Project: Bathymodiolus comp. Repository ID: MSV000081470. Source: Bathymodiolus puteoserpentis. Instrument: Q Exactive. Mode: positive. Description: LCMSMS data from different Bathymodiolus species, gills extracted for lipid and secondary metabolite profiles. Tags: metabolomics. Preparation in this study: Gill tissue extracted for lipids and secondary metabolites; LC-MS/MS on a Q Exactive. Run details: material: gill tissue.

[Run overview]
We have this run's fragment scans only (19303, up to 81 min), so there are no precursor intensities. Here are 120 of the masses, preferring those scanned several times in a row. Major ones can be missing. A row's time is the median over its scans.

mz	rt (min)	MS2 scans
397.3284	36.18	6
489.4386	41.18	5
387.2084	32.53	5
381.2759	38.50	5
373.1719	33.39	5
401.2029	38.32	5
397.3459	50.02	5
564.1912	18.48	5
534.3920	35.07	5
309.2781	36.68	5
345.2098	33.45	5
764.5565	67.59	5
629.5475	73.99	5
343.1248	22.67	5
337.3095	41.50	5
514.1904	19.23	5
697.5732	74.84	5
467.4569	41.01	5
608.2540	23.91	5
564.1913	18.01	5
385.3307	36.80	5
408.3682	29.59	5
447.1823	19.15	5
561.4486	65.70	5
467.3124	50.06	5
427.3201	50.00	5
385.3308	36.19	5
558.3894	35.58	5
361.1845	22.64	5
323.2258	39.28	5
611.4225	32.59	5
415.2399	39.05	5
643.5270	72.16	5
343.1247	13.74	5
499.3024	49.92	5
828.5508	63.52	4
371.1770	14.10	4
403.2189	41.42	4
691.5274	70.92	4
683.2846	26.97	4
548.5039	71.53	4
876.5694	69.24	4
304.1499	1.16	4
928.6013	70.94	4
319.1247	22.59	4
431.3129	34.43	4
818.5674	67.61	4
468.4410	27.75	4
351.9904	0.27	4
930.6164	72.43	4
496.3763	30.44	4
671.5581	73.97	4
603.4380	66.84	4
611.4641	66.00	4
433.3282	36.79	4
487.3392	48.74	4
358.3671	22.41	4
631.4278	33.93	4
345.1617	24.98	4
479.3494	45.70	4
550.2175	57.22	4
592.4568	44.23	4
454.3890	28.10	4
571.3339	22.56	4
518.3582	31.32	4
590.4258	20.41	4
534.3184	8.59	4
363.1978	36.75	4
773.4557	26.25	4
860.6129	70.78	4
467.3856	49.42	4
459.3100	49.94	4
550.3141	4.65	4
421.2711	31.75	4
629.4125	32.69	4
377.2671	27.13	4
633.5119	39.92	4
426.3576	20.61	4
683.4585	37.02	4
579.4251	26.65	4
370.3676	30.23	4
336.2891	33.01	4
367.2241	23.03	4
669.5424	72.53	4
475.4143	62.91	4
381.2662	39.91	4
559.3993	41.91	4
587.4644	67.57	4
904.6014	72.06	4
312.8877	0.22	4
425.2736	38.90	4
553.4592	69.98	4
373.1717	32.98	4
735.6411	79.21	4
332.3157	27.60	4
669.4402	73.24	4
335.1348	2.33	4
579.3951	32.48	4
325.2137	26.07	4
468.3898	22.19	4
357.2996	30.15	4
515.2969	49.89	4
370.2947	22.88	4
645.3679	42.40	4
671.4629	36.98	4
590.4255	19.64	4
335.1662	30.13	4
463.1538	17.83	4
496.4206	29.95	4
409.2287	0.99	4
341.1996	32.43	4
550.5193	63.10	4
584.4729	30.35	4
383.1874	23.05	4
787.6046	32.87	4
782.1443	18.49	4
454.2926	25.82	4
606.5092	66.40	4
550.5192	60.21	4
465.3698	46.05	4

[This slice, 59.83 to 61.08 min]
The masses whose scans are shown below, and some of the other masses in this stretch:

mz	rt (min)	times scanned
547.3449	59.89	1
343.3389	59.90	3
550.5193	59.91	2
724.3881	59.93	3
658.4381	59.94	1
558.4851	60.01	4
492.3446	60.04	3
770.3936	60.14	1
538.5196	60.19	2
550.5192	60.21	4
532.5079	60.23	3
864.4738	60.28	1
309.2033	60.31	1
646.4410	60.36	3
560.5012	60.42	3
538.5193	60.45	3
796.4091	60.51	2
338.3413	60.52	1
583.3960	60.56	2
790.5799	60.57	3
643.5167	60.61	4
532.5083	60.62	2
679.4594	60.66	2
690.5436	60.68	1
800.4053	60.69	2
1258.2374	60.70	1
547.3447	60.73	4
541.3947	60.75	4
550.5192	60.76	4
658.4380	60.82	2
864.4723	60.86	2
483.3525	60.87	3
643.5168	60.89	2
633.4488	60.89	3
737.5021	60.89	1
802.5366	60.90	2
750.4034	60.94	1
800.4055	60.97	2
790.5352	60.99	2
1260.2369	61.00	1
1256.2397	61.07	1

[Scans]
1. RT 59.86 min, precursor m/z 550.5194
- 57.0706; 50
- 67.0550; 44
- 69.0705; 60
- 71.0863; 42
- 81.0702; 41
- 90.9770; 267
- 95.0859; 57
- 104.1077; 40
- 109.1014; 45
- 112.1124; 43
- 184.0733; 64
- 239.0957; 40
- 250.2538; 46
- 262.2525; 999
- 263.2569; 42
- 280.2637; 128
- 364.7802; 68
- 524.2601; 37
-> Composition C35H68NO3+; not identified further.

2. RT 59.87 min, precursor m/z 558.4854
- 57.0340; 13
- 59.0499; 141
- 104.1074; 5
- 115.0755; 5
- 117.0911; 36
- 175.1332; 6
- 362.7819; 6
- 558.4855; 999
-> Probably Cer 34:2;O2, C34H65NO3, as [M+Na]+. Another ion of the same compound would help confirm this. (p = 0.87).
Peaks:
  57.0340: C3H5O+
  59.0499: C3H7O+
  117.0911: C6H13O2+
  175.1332: C9H19O3+
  558.4855: precursor

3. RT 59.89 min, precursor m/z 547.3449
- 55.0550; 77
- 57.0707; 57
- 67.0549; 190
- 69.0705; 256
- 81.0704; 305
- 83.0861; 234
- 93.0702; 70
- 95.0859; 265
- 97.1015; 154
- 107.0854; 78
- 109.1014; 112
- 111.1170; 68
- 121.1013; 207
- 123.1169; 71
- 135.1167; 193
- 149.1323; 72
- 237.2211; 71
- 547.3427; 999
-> Small ions: 135.1167 C10H15+, 123.1169 C9H15+, 121.1013 C9H13+, 111.1170 C8H15+, 109.1014 C8H13+, 107.0854 C8H11+, 97.1015 C7H13+, 95.0859 C7H11+, 93.0702 C7H9+, 83.0861 C6H11+, 81.0704 C6H9+, 69.0705 C5H9+, 67.0549 C5H7+.

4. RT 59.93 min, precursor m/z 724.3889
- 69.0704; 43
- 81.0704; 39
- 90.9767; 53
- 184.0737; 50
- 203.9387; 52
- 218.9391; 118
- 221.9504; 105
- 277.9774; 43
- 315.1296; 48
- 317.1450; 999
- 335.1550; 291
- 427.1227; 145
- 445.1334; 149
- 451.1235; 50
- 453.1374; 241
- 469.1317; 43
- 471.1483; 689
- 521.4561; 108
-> Formula candidates: C35H59NNaO13+ 0.10.

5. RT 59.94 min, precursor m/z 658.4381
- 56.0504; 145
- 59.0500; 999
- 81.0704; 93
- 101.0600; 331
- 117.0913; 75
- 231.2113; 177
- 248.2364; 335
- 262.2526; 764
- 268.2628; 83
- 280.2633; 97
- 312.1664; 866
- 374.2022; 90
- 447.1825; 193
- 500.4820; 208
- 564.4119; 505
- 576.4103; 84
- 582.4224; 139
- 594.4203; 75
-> Small ions: 117.0913 C6H13O2+, 101.0600 C5H9O2+, 81.0704 C6H9+.

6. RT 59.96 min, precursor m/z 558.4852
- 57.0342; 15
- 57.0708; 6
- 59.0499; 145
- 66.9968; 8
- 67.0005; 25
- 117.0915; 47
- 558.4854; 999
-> Probably Cer 34:2;O2, C34H65NO3, as [M+Na]+. Another ion of the same compound would help confirm this. (p = 0.88).
Peaks:
  57.0342: C3H5O+
  59.0499: C3H7O+
  117.0915: C6H13O2+
  558.4854: precursor

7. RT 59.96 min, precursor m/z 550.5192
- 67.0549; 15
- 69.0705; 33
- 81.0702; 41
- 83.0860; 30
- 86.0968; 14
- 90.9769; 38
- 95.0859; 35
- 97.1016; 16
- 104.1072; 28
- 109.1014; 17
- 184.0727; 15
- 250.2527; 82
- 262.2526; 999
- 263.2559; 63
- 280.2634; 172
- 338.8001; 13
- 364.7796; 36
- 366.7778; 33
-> Composition C35H68NO3+; not identified further.

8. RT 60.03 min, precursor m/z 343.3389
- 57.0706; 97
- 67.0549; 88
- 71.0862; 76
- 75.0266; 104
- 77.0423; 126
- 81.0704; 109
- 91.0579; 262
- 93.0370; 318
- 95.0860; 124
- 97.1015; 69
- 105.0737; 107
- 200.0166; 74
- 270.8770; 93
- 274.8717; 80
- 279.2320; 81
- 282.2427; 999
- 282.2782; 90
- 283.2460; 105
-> Small ions: 97.1015 C7H13+, 95.0860 C7H11+, 81.0704 C6H9+, 71.0862 C5H11+, 67.0549 C5H7+.

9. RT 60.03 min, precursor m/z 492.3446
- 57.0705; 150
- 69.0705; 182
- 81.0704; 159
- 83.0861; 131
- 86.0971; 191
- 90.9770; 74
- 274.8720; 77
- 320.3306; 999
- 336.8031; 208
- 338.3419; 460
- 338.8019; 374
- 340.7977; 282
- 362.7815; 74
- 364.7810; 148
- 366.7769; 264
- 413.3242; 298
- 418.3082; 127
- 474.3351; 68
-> Composition C25H51NO6P+; not identified further.

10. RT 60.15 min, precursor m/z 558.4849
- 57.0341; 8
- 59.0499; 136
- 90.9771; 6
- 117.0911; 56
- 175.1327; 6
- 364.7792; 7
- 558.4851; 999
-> Probably Cer 34:2;O2, C34H65NO3, as [M+Na]+. Another ion of the same compound would help confirm this. (p = 0.80).
Peaks:
  57.0341: C3H5O+
  59.0499: C3H7O+
  117.0911: C6H13O2+
  175.1327: C9H19O3+
  558.4851: precursor

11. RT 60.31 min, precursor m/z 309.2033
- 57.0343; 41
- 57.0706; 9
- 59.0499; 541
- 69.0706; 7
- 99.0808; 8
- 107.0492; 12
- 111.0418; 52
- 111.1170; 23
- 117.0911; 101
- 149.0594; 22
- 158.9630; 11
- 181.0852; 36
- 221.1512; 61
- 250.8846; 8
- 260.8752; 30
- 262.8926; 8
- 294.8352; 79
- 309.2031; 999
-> Tentatively 2,2,4-Trimethyl-1,3-pentadienol diisobutyrate, CC(C)C(=O)OCC(C)(C)C(OC(=O)C(C)C)C(C)C or a related isomer (C16H30O4, [M+Na]+). (p = 0.61).
Possible structures for C16H30O4 [M+Na]+ (probability):
  2,2,4-Trimethyl-1,3-pentadienol diisobutyrate, CC(C)C(=O)OCC(C)(C)C(OC(=O)C(C)C)C(C)C, p=0.30
  other, p=0.70
Peaks:
  57.0343: C3H5O+
  59.0499: C3H7O+
  111.0418: C4H8NaO2+
  111.1170: C8H15+
  117.0911: C6H13O2+
  221.1512: C12H22NaO2+ (C4H8O2 lost)
  309.2031: precursor

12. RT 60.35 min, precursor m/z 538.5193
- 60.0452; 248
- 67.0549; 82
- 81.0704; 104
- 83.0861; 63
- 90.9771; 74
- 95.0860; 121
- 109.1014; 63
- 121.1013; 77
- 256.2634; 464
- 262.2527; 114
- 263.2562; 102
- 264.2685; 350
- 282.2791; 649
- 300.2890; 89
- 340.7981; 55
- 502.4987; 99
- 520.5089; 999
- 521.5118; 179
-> Lipid: Cer 34:1;O2 (C34H67NO3, [M+H]+).
Peaks:
  60.0452: C2H6NO+
  67.0549: C5H7+
  81.0704: C6H9+
  83.0861: C6H11+
  95.0860: C7H11+
  109.1014: C8H13+
  121.1013: C9H13+
  256.2634: C16H34NO+
  262.2527: C18H32N+
  264.2685: C18H34N+
  282.2791: C18H36NO+
  502.4987: C34H64NO+ (2 H2O lost)
  520.5089: C34H66NO2+ (H2O lost)

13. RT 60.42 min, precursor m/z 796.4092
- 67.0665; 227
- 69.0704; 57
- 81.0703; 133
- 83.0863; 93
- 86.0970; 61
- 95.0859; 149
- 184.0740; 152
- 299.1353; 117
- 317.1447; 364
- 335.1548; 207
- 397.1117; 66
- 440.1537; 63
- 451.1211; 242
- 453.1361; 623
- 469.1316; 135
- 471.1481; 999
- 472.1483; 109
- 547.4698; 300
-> Small ions: 95.0859 C7H11+, 86.0970 C5H12N+, 83.0863 C6H11+, 81.0703 C6H9+, 69.0704 C5H9+.

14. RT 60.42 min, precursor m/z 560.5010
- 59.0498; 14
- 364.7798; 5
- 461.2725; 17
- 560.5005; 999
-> Appears at about the same time as scan 12, and together they fit one molecule, C34H67NO3, as [M+H]+ there and [M+Na]+ here. The ion is then C34H67NNaO3+.

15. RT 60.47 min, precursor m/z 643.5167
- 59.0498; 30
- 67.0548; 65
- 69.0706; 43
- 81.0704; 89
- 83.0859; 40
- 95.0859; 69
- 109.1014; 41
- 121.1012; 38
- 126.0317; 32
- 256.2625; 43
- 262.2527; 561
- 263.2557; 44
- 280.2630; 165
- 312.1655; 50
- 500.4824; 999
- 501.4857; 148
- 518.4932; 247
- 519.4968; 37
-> Tentatively CCCCCCCCCC=CCCC=CC(O)C(COP(=O)(O)CCN)NC(=O)CCCCCCCCCCCCCCC or a related isomer (C36H71N2O5P, [M+H]+). (p = 0.52). Likely class: Sphingolipids.
Possible structures for C36H71N2O5P [M+H]+ (probability):
  CCCCCCCCCC=CCCC=CC(O)C(COP(=O)(O)CCN)NC(=O)CCCCCCCCCCCCCCC, p=0.28
  other, p=0.72
Peaks:
  67.0548: C5H7+
  69.0706: C5H9+
  81.0704: C6H9+
  95.0859: C7H11+
  109.1014: C8H13+
  500.4824: C34H62NO+
  518.4932: C34H64NO2+

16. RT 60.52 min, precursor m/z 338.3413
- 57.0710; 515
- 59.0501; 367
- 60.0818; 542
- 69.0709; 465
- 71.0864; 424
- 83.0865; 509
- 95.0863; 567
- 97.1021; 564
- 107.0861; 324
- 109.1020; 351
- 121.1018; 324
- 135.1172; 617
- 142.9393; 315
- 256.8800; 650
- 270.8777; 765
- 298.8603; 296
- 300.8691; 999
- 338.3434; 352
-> Composition C22H44NO+; not identified further. (p = 0.99).
Peaks:
  57.0710: C4H9+
  59.0501: C3H7O+
  60.0818: C3H10N+
  69.0709: C5H9+
  71.0864: C5H11+
  83.0865: C6H11+
  95.0863: C7H11+
  97.1021: C7H13+
  107.0861: C8H11+
  109.1020: C8H13+
  121.1018: C9H13+
  135.1172: C10H15+
  338.3434: precursor

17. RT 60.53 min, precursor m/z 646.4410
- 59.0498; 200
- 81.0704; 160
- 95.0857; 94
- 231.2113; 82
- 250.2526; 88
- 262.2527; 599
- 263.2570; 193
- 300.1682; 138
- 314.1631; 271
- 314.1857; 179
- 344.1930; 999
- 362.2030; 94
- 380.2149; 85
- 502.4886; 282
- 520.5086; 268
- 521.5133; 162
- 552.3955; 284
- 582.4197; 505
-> Small ions: 95.0857 C7H11+, 81.0704 C6H9+, 59.0498 C3H7O+.

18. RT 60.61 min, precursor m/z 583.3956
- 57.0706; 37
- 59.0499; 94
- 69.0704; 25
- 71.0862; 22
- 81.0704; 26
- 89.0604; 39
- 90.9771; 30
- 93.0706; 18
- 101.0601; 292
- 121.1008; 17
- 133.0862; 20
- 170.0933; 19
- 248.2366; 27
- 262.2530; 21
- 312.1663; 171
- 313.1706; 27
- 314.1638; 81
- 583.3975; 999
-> Small ions: 170.0933 C7H12N3O2+, 133.0862 C6H13O3+, 101.0601 C5H9O2+, 93.0706 C7H9+, 89.0604 C4H9O2+, 81.0704 C6H9+, 71.0862 C5H11+, 69.0704 C5H9+.

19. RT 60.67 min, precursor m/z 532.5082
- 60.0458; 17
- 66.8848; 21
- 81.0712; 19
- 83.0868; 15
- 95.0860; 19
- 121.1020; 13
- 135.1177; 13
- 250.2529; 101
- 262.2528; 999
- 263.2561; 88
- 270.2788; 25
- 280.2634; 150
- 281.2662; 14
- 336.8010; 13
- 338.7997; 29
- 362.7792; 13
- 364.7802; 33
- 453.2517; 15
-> Ion C35H66NO2+, likely [M+H-H2O]+ of C35H67NO3; structure open. (p = 0.98). Likely class: Fatty Acyls.
Peaks:
  250.2529: C17H32N+
  262.2528: C18H32N+
  280.2634: C18H34NO+

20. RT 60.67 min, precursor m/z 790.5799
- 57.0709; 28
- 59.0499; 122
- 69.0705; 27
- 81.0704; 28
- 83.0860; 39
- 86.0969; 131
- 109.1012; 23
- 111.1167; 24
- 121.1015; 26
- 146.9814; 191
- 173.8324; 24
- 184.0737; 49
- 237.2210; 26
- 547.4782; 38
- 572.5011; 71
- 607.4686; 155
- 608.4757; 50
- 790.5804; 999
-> Small ions: 121.1015 C9H13+, 111.1167 C8H15+, 109.1012 C8H13+, 86.0969 C5H12N+, 83.0860 C6H11+, 81.0704 C6H9+, 69.0705 C5H9+.

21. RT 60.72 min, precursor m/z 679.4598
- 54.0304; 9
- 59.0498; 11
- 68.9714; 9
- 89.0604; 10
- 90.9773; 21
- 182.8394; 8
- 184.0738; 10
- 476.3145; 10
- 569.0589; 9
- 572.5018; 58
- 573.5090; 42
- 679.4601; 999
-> Small ions: 89.0604 C4H9O2+, 59.0498 C3H7O+.

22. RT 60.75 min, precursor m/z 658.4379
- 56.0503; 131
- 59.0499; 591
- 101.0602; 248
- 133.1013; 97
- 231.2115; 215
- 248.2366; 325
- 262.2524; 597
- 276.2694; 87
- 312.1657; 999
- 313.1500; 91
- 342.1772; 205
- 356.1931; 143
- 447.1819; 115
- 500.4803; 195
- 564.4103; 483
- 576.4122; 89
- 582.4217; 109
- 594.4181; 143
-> Small ions: 133.1013 C10H13+, 101.0602 C5H9O2+, 59.0499 C3H7O+.

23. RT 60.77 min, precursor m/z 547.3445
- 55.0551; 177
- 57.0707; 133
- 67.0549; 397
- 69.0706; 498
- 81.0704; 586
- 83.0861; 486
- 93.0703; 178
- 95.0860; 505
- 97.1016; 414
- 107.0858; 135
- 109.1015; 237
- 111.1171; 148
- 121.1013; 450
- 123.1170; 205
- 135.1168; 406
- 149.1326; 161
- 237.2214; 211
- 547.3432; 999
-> Small ions: 149.1326 C11H17+, 135.1168 C10H15+, 123.1170 C9H15+, 121.1013 C9H13+, 111.1171 C8H15+, 109.1015 C8H13+, 107.0858 C8H11+, 97.1016 C7H13+, 95.0860 C7H11+, 93.0703 C7H9+, 83.0861 C6H11+, 81.0704 C6H9+, 69.0706 C5H9+, 67.0549 C5H7+. Formula candidates: C32H51O5S+ 0.30; C26H52NaO10+ 0.08.

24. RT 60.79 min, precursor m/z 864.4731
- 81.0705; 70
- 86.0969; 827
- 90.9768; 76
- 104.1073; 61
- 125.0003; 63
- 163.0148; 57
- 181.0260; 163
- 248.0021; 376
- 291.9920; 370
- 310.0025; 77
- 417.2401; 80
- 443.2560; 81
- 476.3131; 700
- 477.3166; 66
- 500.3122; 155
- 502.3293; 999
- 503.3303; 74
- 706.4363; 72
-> Small ions: 104.1073 C5H14NO+, 86.0969 C5H12N+, 81.0705 C6H9+.

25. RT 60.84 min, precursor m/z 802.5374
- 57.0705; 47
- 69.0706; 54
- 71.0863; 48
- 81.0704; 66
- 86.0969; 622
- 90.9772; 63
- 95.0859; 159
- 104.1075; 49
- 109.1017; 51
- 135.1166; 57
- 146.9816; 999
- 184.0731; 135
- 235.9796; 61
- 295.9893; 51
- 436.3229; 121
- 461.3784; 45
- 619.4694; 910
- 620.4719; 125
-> Ion formula probably C44H78NNaO8P+. (p = 0.78). Likely class: Glycerophospholipids.
Peaks:
  57.0705: C4H9+
  69.0706: C5H9+
  71.0863: C5H11+
  81.0704: C6H9+
  86.0969: C5H12N+
  95.0859: C7H11+
  104.1075: C5H14NO+
  109.1017: C8H13+
  135.1166: C10H15+
  146.9816: C2H5NaO4P+
  436.3229: C29H42NO2+
  461.3784: C33H49O+

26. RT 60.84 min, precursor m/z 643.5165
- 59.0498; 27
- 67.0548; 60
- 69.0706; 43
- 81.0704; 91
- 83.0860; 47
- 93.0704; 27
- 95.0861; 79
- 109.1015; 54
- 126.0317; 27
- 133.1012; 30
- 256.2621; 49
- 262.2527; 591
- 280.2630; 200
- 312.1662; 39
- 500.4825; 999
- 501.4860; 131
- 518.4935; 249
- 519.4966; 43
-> Tentatively CCCCCCCCCC=CCCC=CC(O)C(COP(=O)(O)CCN)NC(=O)CCCCCCCCCCCCCCC or a related isomer (C36H71N2O5P, [M+H]+). (p = 0.52). Likely class: Sphingolipids.
Possible structures for C36H71N2O5P [M+H]+ (probability):
  CCCCCCCCCC=CCCC=CC(O)C(COP(=O)(O)CCN)NC(=O)CCCCCCCCCCCCCCC, p=0.28
  other, p=0.72
Peaks:
  67.0548: C5H7+
  69.0706: C5H9+
  81.0704: C6H9+
  83.0860: C6H11+
  95.0861: C7H11+
  109.1015: C8H13+
  262.2527: C18H32N+
  500.4825: C34H62NO+
  518.4935: C34H64NO2+

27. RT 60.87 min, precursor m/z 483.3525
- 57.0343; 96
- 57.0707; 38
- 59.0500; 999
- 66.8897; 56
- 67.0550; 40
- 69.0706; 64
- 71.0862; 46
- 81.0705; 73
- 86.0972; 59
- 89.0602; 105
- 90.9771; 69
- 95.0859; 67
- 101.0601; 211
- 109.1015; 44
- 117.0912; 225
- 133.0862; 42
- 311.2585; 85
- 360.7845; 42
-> [M+H]+ of C24H50O9; probably PPG (8), CC(O)COC(C)COC(C)COC(C)COC(C)COC(C)COC(C)COC(C)CO or a near isomer. (p = 0.85). Likely class: Organooxygen compounds.
Possible structures for C24H50O9 [M+H]+ (probability):
  PPG (8), CC(O)COC(C)COC(C)COC(C)COC(C)COC(C)COC(C)COC(C)CO, p=0.13
  CC(O)COC(C)COC(C)COC(C)COCC(C)OCC(C)OCC(C)OCC(C)O, p=0.08
  other, p=0.79
Peaks:
  57.0343: C3H5O+
  59.0500: C3H7O+
  69.0706: C5H9+
  71.0862: C5H11+
  81.0705: C6H9+
  89.0602: C4H9O2+
  95.0859: C7H11+
  101.0601: C5H9O2+
  109.1015: C8H13+
  117.0912: C6H13O2+
  133.0862: C6H13O3+

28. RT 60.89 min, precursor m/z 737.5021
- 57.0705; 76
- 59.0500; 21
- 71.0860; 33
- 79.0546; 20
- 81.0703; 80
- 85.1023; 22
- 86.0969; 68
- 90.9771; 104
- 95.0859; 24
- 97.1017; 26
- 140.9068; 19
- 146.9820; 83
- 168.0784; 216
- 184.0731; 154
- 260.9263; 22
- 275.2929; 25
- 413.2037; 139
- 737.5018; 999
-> Small ions: 97.1017 C7H13+, 95.0859 C7H11+, 86.0969 C5H12N+, 81.0703 C6H9+, 79.0546 C6H7+, 71.0860 C5H11+, 57.0705 C4H9+.

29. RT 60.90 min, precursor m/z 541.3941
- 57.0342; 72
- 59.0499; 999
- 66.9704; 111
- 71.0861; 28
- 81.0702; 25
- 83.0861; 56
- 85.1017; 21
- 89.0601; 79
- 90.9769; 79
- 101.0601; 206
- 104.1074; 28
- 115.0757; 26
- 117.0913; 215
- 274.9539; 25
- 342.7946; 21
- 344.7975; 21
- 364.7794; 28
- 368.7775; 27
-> [M+H]+ of C27H56O10, probably PPG (9), CC(O)COC(C)COC(C)COC(C)COC(C)COC(C)COC(C)COC(C)COC(C)CO. (p = 0.70). Likely class: Organooxygen compounds.
Possible structures for C27H56O10 [M+H]+ (probability):
  PPG (9), CC(O)COC(C)COC(C)COC(C)COC(C)COC(C)COC(C)COC(C)COC(C)CO, p=0.70
  other, p=0.30
Peaks:
  57.0342: C3H5O+
  59.0499: C3H7O+
  83.0861: C6H11+
  89.0601: C4H9O2+ (*COC(C)CO)
  101.0601: C5H9O2+
  117.0913: C6H13O2+

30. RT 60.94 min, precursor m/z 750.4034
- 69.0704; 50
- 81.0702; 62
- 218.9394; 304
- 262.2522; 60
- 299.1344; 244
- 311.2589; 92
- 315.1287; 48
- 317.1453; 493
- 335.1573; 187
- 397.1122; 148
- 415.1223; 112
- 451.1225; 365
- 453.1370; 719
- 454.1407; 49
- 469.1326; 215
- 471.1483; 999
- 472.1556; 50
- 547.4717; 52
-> Small ions: 81.0702 C6H9+. Formula candidates: C37H61NNaO13+ 0.30.

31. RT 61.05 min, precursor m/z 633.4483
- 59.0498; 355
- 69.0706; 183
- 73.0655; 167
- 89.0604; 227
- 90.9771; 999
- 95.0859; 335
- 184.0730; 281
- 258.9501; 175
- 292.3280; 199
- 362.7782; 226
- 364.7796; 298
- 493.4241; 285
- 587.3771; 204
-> Composition C39H62NaO5+; not identified further. This scan alone may not settle the call.

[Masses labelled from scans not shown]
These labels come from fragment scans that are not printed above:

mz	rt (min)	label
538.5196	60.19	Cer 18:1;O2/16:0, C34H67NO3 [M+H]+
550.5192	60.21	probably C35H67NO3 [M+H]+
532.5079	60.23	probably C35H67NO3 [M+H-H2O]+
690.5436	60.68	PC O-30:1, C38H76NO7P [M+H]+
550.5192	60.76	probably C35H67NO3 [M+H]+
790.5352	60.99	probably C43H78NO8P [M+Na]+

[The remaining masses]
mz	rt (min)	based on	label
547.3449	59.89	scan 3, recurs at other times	not assigned (perhaps background, or a peak's tail)
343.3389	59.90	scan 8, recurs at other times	not assigned (perhaps background, or a peak's tail)
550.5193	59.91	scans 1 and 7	probably C35H68NO3+
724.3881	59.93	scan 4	not assigned
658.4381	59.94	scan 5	not assigned
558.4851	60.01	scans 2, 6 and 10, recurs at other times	likely Cer 34:2;O2, C34H65NO3 [M+Na]+ (perhaps background, or a peak's tail)
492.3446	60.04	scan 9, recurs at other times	probably C25H51NO6P+ (perhaps background, or a peak's tail)
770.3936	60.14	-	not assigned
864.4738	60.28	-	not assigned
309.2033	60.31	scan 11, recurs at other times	tentatively 2,2,4-Trimethyl-1,3-pentadienol diisobutyrate or an isomer, C16H30O4 [M+Na]+, usually a lab contaminant (perhaps background, or a peak's tail)
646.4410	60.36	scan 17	not assigned
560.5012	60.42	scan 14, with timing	probably [M+Na]+ of the molecule that gives 538.5193 (Cer 34:1;O2)
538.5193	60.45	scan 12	Cer 34:1;O2, C34H67NO3 [M+H]+
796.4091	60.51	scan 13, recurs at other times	not assigned (perhaps background, or a peak's tail)
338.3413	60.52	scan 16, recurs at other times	C22H44NO+ (perhaps background, or a peak's tail)
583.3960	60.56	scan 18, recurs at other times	not assigned (perhaps background, or a peak's tail)
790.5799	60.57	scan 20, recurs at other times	not assigned (perhaps background, or a peak's tail)
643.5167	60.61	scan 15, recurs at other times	tentatively CCCCCCCCCC=CCCC=CC(O)C(COP(=O)(O)CCN)NC(=O)CCCCCCCCCCCCCCC or an isomer, C36H71N2O5P [M+H]+ (perhaps background, or a peak's tail)
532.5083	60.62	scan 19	probably C35H67NO3 [M+H-H2O]+
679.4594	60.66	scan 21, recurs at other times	not assigned (perhaps background, or a peak's tail)
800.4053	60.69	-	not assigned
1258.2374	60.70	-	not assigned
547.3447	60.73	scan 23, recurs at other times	not assigned (perhaps background, or a peak's tail)
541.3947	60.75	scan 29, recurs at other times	likely PPG (9), C27H56O10 [M+H]+, usually a lab contaminant (perhaps background, or a peak's tail)
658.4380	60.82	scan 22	not assigned
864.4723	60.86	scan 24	not assigned
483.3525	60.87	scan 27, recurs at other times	likely PPG (8) or an isomer, C24H50O9 [M+H]+, usually a lab contaminant (perhaps background, or a peak's tail)
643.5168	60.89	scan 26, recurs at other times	tentatively CCCCCCCCCC=CCCC=CC(O)C(COP(=O)(O)CCN)NC(=O)CCCCCCCCCCCCCCC or an isomer, C36H71N2O5P [M+H]+ (perhaps background, or a peak's tail)
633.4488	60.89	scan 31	probably C39H62NaO5+
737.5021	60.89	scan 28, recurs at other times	not assigned (perhaps background, or a peak's tail)
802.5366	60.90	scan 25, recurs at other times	tentatively C44H78NNaO8P+ (perhaps background, or a peak's tail)
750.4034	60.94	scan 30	not assigned
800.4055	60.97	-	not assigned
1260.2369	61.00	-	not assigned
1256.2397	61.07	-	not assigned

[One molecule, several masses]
- At 60.45 min, 2 masses probably come from one molecule, Cer 34:1;O2 (C34H67NO3): 538.5193 [M+H]+ and 560.5012 [M+Na]+.